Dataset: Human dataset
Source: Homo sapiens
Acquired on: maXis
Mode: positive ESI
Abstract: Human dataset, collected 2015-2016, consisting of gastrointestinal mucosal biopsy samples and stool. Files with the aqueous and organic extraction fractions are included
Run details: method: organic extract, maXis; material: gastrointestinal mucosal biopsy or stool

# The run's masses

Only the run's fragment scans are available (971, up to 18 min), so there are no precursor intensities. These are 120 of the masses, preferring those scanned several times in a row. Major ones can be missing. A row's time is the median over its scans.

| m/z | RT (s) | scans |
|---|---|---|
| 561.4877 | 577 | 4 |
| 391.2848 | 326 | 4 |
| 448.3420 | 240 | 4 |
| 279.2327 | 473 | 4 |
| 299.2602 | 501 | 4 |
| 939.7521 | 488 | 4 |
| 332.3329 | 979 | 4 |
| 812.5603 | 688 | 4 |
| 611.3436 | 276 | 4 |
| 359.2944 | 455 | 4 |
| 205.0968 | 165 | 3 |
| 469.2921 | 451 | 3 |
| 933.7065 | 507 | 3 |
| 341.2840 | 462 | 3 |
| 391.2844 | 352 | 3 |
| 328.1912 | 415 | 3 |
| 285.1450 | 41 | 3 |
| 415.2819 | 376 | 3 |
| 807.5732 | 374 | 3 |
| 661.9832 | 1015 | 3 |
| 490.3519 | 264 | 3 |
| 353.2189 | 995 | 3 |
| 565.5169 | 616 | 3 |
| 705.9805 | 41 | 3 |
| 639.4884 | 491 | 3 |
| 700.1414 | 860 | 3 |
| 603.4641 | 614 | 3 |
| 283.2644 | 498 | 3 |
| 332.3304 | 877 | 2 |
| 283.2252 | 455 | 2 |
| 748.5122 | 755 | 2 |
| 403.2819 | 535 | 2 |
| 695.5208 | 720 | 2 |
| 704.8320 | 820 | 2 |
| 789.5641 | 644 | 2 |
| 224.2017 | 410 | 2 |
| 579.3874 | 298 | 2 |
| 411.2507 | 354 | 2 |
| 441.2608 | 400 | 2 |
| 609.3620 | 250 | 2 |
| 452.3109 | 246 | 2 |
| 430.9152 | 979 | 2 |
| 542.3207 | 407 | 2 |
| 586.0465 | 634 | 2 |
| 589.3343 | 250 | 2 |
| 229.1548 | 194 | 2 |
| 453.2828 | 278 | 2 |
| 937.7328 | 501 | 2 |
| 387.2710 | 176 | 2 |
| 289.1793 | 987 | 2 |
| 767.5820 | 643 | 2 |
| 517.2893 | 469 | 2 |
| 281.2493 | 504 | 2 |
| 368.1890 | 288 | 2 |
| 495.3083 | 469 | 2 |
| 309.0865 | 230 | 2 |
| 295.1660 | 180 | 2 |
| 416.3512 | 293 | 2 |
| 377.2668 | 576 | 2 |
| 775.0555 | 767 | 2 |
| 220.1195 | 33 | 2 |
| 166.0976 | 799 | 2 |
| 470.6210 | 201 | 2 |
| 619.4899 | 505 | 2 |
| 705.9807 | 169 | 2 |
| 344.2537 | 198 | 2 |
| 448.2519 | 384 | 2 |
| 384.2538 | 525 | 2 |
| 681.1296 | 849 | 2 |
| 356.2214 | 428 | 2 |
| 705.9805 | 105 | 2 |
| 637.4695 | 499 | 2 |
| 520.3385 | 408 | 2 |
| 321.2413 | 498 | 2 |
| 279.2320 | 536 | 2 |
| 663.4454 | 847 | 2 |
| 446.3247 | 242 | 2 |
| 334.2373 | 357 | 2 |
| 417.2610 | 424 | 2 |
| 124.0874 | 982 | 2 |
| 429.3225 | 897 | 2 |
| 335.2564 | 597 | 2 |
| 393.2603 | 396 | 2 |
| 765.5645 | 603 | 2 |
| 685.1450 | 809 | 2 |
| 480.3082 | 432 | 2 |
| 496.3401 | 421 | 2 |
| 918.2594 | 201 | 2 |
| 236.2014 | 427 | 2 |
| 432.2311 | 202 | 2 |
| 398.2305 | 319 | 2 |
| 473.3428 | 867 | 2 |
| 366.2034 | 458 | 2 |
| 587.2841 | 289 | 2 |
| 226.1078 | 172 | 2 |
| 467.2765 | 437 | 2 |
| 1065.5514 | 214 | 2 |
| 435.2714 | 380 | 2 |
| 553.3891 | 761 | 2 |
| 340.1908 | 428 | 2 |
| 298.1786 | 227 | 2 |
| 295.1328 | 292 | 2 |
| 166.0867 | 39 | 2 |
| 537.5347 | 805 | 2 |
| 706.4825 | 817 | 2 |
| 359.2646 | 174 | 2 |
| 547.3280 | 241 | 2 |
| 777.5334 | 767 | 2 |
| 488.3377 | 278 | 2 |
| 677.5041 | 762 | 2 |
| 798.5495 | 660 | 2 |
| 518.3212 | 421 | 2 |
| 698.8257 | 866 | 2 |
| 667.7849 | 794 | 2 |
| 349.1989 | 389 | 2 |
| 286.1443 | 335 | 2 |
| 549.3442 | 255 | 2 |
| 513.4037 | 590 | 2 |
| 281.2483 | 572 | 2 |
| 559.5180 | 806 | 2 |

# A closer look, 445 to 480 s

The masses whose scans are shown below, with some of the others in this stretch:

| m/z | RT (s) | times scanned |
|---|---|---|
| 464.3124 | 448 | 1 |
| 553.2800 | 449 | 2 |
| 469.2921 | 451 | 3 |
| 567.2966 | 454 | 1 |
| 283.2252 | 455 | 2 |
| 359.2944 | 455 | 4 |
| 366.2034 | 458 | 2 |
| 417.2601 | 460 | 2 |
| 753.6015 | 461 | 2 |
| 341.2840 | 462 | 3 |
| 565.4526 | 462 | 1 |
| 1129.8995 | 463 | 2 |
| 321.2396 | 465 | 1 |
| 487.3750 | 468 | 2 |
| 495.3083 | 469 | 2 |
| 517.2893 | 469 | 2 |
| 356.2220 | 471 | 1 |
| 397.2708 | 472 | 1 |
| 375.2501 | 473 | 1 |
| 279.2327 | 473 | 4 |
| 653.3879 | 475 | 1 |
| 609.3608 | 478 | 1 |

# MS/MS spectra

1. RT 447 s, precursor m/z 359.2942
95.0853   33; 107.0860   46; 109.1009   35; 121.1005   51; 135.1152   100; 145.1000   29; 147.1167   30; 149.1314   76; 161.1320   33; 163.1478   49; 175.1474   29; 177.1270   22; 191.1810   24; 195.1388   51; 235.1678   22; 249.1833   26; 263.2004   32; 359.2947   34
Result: Level 2: Lithocholic acid | C24H40O3 | [M+H-H2O]+ | CC(CCC(=O)O)C1CCC2C3CCC4CC(O)CCC4(C)C3CCC12C.
Peak assignments: m/z 359.2947 precursor; m/z 263.2004 C17H27O2+ (C7H12 lost); m/z 249.1833 C16H25O2+ (C8H14 lost); m/z 235.1678 C15H23O2+ (C9H16 lost); m/z 195.1388 C12H19O2+ (C12H20 lost); m/z 177.1270 C12H17O+ (C12H22O lost); m/z 175.1474 C13H19+ (C11H20O2 lost); m/z 163.1478 C12H19+ (C12H20O2 lost); m/z 161.1320 C12H17+ (C12H22O2 lost); m/z 149.1314 C11H17+; m/z 147.1167 C11H15+; m/z 145.1000 C11H13+; m/z 135.1152 C10H15+; m/z 121.1005 C9H13+; m/z 109.1009 C8H13+; m/z 107.0860 C8H11+; m/z 95.0853 C7H11+

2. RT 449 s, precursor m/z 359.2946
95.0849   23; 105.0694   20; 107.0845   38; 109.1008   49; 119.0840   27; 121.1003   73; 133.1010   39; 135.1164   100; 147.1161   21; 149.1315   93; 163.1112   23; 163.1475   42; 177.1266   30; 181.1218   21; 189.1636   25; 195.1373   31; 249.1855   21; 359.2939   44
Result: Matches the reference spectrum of Lithocholic acid. Formula C24H40O3, ion [M+H-H2O]+, structure CC(CCC(=O)O)C1CCC2C3CCC4CC(O)CCC4(C)C3CCC12C.
Peak assignments: m/z 359.2939 precursor; m/z 249.1855 C16H25O2+ (C8H14 lost); m/z 195.1373 C12H19O2+ (C12H20 lost); m/z 189.1636 C14H21+ (C10H18O2 lost); m/z 181.1218 C11H17O2+ (C13H22 lost); m/z 177.1266 C12H17O+ (C12H22O lost); m/z 163.1475 C12H19+ (C12H20O2 lost); m/z 163.1112 C11H15O+ (C13H24O lost); m/z 149.1315 C11H17+; m/z 147.1161 C11H15+; m/z 135.1164 C10H15+; m/z 133.1010 C10H13+; m/z 121.1003 C9H13+; m/z 119.0840 C9H11+; m/z 109.1008 C8H13+; m/z 107.0845 C8H11+; m/z 105.0694 C8H9+; m/z 95.0849 C7H11+

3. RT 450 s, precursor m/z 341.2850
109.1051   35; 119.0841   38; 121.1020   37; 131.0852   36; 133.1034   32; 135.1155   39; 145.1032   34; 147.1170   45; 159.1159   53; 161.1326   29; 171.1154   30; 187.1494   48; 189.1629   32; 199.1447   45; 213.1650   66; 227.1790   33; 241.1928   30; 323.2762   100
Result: Ion C24H37O+, likely [M+H-2H2O]+ of C24H40O3; structure open. Confidence 0.76. Class: Steroids and steroid derivatives.
Ranked candidates: CC(CCC=O)C1CCC2C3C(O)CC4CCCCC4(C)C3CC(O)C12C as [M+H-2H2O]+, p=6%; CC(CCC=O)C1CCC2C3CCC4CC(=O)CCC4(C)C3CCC12C as [M+H-H2O]+, p=5%; Lithocholic acid, CC(CCC(=O)O)C1CCC2C3CCC4CC(O)CCC4(C)C3CCC12C as [M+H-2H2O]+, p=4%; CC(CCC=O)C1CCC2C3CC(O)C4CC(O)CCC4(C)C3CCC12C as [M+H-2H2O]+, p=3%; not listed, p=82%
Peak assignments: m/z 241.1928 C18H25+ (C6H12O lost); m/z 227.1790 C17H23+ (C7H14O lost); m/z 213.1650 C16H21+ (C8H16O lost); m/z 189.1629 C14H21+ (C10H16O lost); m/z 187.1494 C14H19+ (C10H18O lost); m/z 171.1154 C13H15+ (C11H22O lost); m/z 161.1326 C12H17+ (C12H20O lost); m/z 159.1159 C12H15+ (C12H22O lost); m/z 147.1170 C11H15+ (C13H22O lost); m/z 135.1155 C10H15+; m/z 131.0852 C10H11+; m/z 121.1020 C9H13+; m/z 119.0841 C9H11+

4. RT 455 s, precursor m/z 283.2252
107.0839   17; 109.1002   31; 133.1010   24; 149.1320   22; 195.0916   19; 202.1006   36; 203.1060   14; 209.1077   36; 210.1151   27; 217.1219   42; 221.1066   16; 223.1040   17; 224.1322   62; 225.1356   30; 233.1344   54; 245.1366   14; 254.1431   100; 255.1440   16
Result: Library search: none. Formula: undetermined. Low-mass fragments fit 149.1320 C11H17+.

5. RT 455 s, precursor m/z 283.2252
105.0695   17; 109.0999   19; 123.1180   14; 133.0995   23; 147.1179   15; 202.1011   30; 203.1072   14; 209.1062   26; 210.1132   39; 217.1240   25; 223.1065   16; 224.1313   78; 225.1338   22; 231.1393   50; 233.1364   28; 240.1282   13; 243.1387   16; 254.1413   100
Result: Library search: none. Formula: undetermined.

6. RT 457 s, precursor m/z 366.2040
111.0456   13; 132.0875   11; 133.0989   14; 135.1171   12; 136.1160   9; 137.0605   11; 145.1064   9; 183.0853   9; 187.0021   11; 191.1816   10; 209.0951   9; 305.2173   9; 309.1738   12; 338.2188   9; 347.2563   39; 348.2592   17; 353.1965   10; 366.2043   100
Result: Ion formula C21H29NNaO3+; adduct and structure open. This ion alone may not settle the call.

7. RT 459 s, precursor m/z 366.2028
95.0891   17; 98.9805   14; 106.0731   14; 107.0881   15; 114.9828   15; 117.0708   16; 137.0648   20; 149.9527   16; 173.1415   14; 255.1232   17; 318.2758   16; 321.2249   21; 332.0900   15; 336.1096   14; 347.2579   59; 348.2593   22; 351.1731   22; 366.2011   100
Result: Ion formula C21H29NNaO3+; adduct and structure open. This ion alone may not settle the call. Much of the strong signal is not assigned to this ion.

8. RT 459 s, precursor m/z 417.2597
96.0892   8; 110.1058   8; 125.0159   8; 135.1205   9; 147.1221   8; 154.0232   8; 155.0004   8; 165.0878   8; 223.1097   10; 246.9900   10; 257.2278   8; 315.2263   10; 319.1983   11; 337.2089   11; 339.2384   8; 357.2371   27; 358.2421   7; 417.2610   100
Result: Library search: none. Candidate ion formulas, none certain: C20H37N2O7+ 0.09. Mass differences fit C2H4O2 to 357.2371.

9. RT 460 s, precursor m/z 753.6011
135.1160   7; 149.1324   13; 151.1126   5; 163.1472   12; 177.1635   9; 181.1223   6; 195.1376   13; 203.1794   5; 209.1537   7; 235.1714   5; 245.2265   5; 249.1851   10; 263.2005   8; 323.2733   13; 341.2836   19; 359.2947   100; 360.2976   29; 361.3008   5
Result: Ion formula C48H81O6+; adduct and structure open. Confidence 1.00. Class: Steroids and steroid derivatives.
Peak assignments: m/z 359.2947 C24H39O2+; m/z 341.2836 C24H37O+; m/z 323.2733 C24H35+; m/z 263.2005 C17H27O2+; m/z 249.1851 C16H25O2+; m/z 245.2265 C18H29+; m/z 209.1537 C13H21O2+; m/z 203.1794 C15H23+; m/z 195.1376 C12H19O2+; m/z 181.1223 C11H17O2+; m/z 177.1635 C13H21+; m/z 163.1472 C12H19+; m/z 151.1126 C10H15O+; m/z 149.1324 C11H17+; m/z 135.1160 C10H15+

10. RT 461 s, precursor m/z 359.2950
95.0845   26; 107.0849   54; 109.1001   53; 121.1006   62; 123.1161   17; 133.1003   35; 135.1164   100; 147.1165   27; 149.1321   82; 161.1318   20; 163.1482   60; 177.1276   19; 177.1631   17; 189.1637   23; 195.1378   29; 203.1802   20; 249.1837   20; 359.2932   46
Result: Ion formula C24H39O2+; adduct and structure open. Confidence 1.00. Class: Steroids and steroid derivatives.
Peak assignments: m/z 359.2932 precursor; m/z 249.1837 C16H25O2+ (C8H14 lost); m/z 203.1802 C15H23+ (C9H16O2 lost); m/z 195.1378 C12H19O2+ (C12H20 lost); m/z 189.1637 C14H21+ (C10H18O2 lost); m/z 177.1631 C13H21+ (C11H18O2 lost); m/z 177.1276 C12H17O+ (C12H22O lost); m/z 163.1482 C12H19+ (C12H20O2 lost); m/z 161.1318 C12H17+ (C12H22O2 lost); m/z 149.1321 C11H17+; m/z 147.1165 C11H15+; m/z 135.1164 C10H15+; m/z 133.1003 C10H13+; m/z 123.1161 C9H15+; m/z 121.1006 C9H13+; m/z 109.1001 C8H13+; m/z 107.0849 C8H11+; m/z 95.0845 C7H11+

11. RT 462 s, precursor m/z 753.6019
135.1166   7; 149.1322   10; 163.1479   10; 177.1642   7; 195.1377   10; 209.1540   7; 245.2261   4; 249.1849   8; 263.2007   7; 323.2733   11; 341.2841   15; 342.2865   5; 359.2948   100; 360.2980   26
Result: Ion formula C48H81O6+; adduct and structure open. Confidence 1.00.
Peak assignments: m/z 359.2948 C24H39O2+; m/z 341.2841 C24H37O+; m/z 323.2733 C24H35+; m/z 263.2007 C17H27O2+; m/z 249.1849 C16H25O2+; m/z 245.2261 C18H29+; m/z 209.1540 C13H21O2+; m/z 195.1377 C12H19O2+; m/z 177.1642 C13H21+; m/z 163.1479 C12H19+; m/z 149.1322 C11H17+; m/z 135.1166 C10H15+

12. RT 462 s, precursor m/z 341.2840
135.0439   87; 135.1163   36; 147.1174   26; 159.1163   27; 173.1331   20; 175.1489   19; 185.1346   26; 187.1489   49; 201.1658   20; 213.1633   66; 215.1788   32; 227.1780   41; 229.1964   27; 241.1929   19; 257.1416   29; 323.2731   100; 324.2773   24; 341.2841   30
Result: Ion formula C24H37O+; adduct and structure open. Confidence 0.92.
Ranked candidates for C24H40O3 [M+H-2H2O]+: CC(CCCO)C1CCC2C3CCC4CC(O)CCC4(C)C3CC(=O)C12C, p=5%; CC(CCC=O)C1CCC2C3C(O)CC4CCCCC4(C)C3CC(O)C12C, p=5%; not listed, p=90%
Peak assignments: m/z 341.2841 precursor; m/z 323.2731 C24H35+ (H2O lost); m/z 241.1929 C18H25+ (C6H12O lost); m/z 229.1964 C17H25+ (C7H12O lost); m/z 227.1780 C17H23+ (C7H14O lost); m/z 215.1788 C16H23+ (C8H14O lost); m/z 213.1633 C16H21+ (C8H16O lost); m/z 187.1489 C14H19+ (C10H18O lost); m/z 175.1489 C13H19+ (C11H18O lost); m/z 173.1331 C13H17+ (C11H20O lost); m/z 159.1163 C12H15+ (C12H22O lost); m/z 147.1174 C11H15+ (C13H22O lost); m/z 135.1163 C10H15+

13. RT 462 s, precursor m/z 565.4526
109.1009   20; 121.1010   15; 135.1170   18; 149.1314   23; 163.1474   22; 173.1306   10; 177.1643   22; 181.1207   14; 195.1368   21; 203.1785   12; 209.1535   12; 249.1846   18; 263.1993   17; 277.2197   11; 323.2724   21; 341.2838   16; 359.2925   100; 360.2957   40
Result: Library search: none. Formula: undetermined. Low-mass fragments fit 135.1170 C10H15+, 121.1010 C9H13+, 109.1009 C8H13+.

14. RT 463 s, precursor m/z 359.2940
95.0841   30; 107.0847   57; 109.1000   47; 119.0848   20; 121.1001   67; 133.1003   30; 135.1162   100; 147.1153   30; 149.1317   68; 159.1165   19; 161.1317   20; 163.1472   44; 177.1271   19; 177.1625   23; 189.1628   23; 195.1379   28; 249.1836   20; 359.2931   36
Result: Ion formula C24H39O2+; adduct and structure open. Confidence 1.00.
Peak assignments: m/z 359.2931 precursor; m/z 249.1836 C16H25O2+ (C8H14 lost); m/z 195.1379 C12H19O2+ (C12H20 lost); m/z 189.1628 C14H21+ (C10H18O2 lost); m/z 177.1625 C13H21+ (C11H18O2 lost); m/z 177.1271 C12H17O+ (C12H22O lost); m/z 163.1472 C12H19+ (C12H20O2 lost); m/z 161.1317 C12H17+ (C12H22O2 lost); m/z 159.1165 C12H15+; m/z 149.1317 C11H17+; m/z 147.1153 C11H15+; m/z 135.1162 C10H15+; m/z 133.1003 C10H13+; m/z 121.1001 C9H13+; m/z 119.0848 C9H11+; m/z 109.1000 C8H13+; m/z 107.0847 C8H11+; m/z 95.0841 C7H11+

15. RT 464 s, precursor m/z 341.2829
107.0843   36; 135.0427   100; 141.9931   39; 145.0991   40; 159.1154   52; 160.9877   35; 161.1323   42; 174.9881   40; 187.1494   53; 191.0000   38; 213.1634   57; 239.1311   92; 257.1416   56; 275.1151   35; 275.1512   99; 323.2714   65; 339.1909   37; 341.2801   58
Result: Ion formula C24H37O+; adduct and structure open. A better scan would help confirm this. Much of the strong signal is not assigned to this ion.

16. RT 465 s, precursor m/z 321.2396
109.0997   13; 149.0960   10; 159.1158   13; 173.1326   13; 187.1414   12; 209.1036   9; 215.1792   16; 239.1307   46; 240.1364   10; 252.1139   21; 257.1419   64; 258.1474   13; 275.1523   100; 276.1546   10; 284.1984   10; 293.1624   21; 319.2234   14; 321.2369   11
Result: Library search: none. Formula: undetermined.

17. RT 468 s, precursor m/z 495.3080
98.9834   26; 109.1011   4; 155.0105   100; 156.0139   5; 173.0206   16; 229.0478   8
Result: Ion C24H48O8P+, likely [M+H]+ of C24H47O8P; structure open. Confidence 0.97.
Peak assignments: m/z 173.0206 C3H10O6P+; m/z 155.0105 C3H8O5P+; m/z 109.1011 C8H13+; m/z 98.9834 H4O4P+

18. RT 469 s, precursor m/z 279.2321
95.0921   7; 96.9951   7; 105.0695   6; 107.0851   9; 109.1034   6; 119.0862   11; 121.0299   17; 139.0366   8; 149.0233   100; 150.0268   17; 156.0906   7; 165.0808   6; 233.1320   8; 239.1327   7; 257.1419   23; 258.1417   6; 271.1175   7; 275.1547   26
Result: Best ion formula, uncertain: C18H31O2+. Possibly formed in the source. Much of the strong signal is not assigned to this ion.

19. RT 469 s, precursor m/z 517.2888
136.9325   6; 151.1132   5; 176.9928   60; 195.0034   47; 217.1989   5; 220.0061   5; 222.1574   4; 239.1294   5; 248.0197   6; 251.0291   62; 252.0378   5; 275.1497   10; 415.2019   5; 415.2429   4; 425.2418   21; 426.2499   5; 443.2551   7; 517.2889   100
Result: Elutes with scan 17, and the two masses fit one molecule, C24H47O8P, as [M+H]+ there and [M+Na]+ here. Tentatively the lipid LPG O-18:2 (C24H47O8P, [M+Na]+). Confidence 0.61.
Peak assignments: m/z 517.2889 precursor; m/z 239.1294 C13H19O4+

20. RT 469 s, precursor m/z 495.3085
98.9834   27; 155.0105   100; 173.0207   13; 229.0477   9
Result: Elutes with scan 19, and together they fit one molecule, C24H47O8P, as [M+Na]+ there and [M+H]+ here. So this ion is probably C24H48O8P+.
Peak assignments: m/z 173.0207 C3H10O6P+; m/z 155.0105 C3H8O5P+; m/z 98.9834 H4O4P+

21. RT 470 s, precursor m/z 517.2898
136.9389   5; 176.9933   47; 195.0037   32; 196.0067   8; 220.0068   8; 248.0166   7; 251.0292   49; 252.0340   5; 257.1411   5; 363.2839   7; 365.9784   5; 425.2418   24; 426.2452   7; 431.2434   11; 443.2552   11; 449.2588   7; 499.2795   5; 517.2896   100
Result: Elutes with scan 17, and together they fit one molecule, C24H47O8P, as [M+H]+ there and [M+Na]+ here. The ion is then C24H47NaO8P+.
Peak assignments: m/z 517.2896 precursor; m/z 499.2795 C24H45NaO7P+ (H2O lost); m/z 363.2839 C21H40NaO3+ (C3H7O5P lost)

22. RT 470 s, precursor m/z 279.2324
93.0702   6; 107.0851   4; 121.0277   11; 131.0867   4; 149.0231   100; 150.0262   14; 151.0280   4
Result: Best ion formula, uncertain: C18H31O2+. Possibly formed in the source. Much of the strong signal is not assigned to this ion.

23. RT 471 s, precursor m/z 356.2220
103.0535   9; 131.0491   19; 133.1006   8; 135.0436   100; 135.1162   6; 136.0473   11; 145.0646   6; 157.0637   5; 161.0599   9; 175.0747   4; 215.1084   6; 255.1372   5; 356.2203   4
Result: Ion formula C22H30NO3+; adduct and structure open. Confidence 1.00.
Peak assignments: m/z 356.2203 precursor; m/z 255.1372 C17H19O2+ (C5H11NO lost); m/z 175.0747 C11H11O2+ (C11H19NO lost); m/z 161.0599 C10H9O2+ (C12H21NO lost); m/z 157.0637 C11H9O+ (C11H21NO2 lost); m/z 145.0646 C10H9O+; m/z 135.1162 C10H15+; m/z 135.0436 C8H7O2+; m/z 133.1006 C10H13+; m/z 131.0491 C9H7O+; m/z 103.0535 C8H7+

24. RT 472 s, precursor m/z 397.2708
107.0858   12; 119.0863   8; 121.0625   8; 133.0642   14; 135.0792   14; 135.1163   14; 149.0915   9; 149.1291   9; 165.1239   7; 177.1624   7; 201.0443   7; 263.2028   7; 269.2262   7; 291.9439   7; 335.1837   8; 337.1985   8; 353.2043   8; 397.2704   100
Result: Best ion formula, uncertain: C24H38NaO3+. This ion alone may not settle the call.

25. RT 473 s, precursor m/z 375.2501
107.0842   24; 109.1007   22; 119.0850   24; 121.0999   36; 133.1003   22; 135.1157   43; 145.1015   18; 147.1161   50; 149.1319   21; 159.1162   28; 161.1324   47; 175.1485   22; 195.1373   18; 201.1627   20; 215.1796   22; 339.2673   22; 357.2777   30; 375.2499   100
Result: Best ion formula, uncertain: C23H35O4+. Confidence 0.78.
Peak assignments: m/z 375.2499 precursor; m/z 215.1796 C16H23+ (C7H12O4 lost); m/z 201.1627 C15H21+ (C8H14O4 lost); m/z 195.1373 C12H19O2+ (C11H16O2 lost); m/z 175.1485 C13H19+; m/z 161.1324 C12H17+; m/z 159.1162 C12H15+; m/z 149.1319 C11H17+; m/z 147.1161 C11H15+; m/z 145.1015 C11H13+; m/z 135.1157 C10H15+; m/z 133.1003 C10H13+; m/z 121.0999 C9H13+; m/z 119.0850 C9H11+; m/z 109.1007 C8H13+; m/z 107.0842 C8H11+

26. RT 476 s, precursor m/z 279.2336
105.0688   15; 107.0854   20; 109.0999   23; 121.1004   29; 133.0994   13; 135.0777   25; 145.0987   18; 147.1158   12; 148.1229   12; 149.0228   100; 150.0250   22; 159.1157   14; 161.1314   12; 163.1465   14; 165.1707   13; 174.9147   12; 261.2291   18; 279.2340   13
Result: Best ion formula, uncertain: C18H31O2+. A better scan would help confirm this. Much of the strong signal is not assigned to this ion.

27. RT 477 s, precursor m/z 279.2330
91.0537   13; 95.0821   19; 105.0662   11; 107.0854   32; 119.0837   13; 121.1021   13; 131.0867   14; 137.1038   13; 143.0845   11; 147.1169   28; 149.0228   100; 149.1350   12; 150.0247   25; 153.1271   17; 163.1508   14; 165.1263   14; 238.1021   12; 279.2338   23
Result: Best ion formula, uncertain: C18H31O2+. Much of the strong signal is not assigned to this ion.

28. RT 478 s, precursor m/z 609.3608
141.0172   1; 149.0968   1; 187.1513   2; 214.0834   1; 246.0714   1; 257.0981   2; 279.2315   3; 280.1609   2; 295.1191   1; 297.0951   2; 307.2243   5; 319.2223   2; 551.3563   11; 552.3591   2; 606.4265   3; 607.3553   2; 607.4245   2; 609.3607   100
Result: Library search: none. Formula: undetermined. Low-mass fragments fit 149.0968 C10H13O+.

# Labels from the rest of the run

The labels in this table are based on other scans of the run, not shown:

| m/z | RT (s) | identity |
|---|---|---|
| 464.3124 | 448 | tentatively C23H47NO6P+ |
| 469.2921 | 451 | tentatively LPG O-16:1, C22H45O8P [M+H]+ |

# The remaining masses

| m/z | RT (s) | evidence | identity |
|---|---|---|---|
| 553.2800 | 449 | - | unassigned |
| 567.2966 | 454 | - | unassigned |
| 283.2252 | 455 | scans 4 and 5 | unassigned |
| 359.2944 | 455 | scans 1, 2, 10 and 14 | putatively Lithocholic acid, C24H40O3 [M+H-H2O]+ |
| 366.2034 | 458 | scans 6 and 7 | probably C21H29NNaO3+ |
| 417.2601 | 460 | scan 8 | unassigned |
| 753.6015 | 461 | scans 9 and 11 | C48H81O6+ |
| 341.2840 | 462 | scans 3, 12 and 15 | probably C24H40O3 [M+H-2H2O]+ |
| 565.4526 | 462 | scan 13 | unassigned |
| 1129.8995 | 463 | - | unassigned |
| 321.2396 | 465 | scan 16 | unassigned |
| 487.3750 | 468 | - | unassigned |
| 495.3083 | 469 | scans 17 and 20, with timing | probably [M+H]+ of the molecule that gives 517.2893 (tentatively LPG O-18:2) |
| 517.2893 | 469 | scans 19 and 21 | tentatively LPG O-18:2, C24H47O8P [M+Na]+ |
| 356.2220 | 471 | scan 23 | C22H30NO3+ |
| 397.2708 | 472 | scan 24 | tentatively C24H38NaO3+ |
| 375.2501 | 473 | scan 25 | tentatively C23H35O4+ |
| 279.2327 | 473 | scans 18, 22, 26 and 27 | tentatively C18H31O2+ (the spectrum may be mixed) |
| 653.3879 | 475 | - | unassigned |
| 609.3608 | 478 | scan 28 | unassigned |

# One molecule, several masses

- At 469 s, 2 masses probably come from one molecule, tentatively LPG O-18:2 (C24H47O8P): 517.2893 [M+Na]+ and 495.3083 [M+H]+.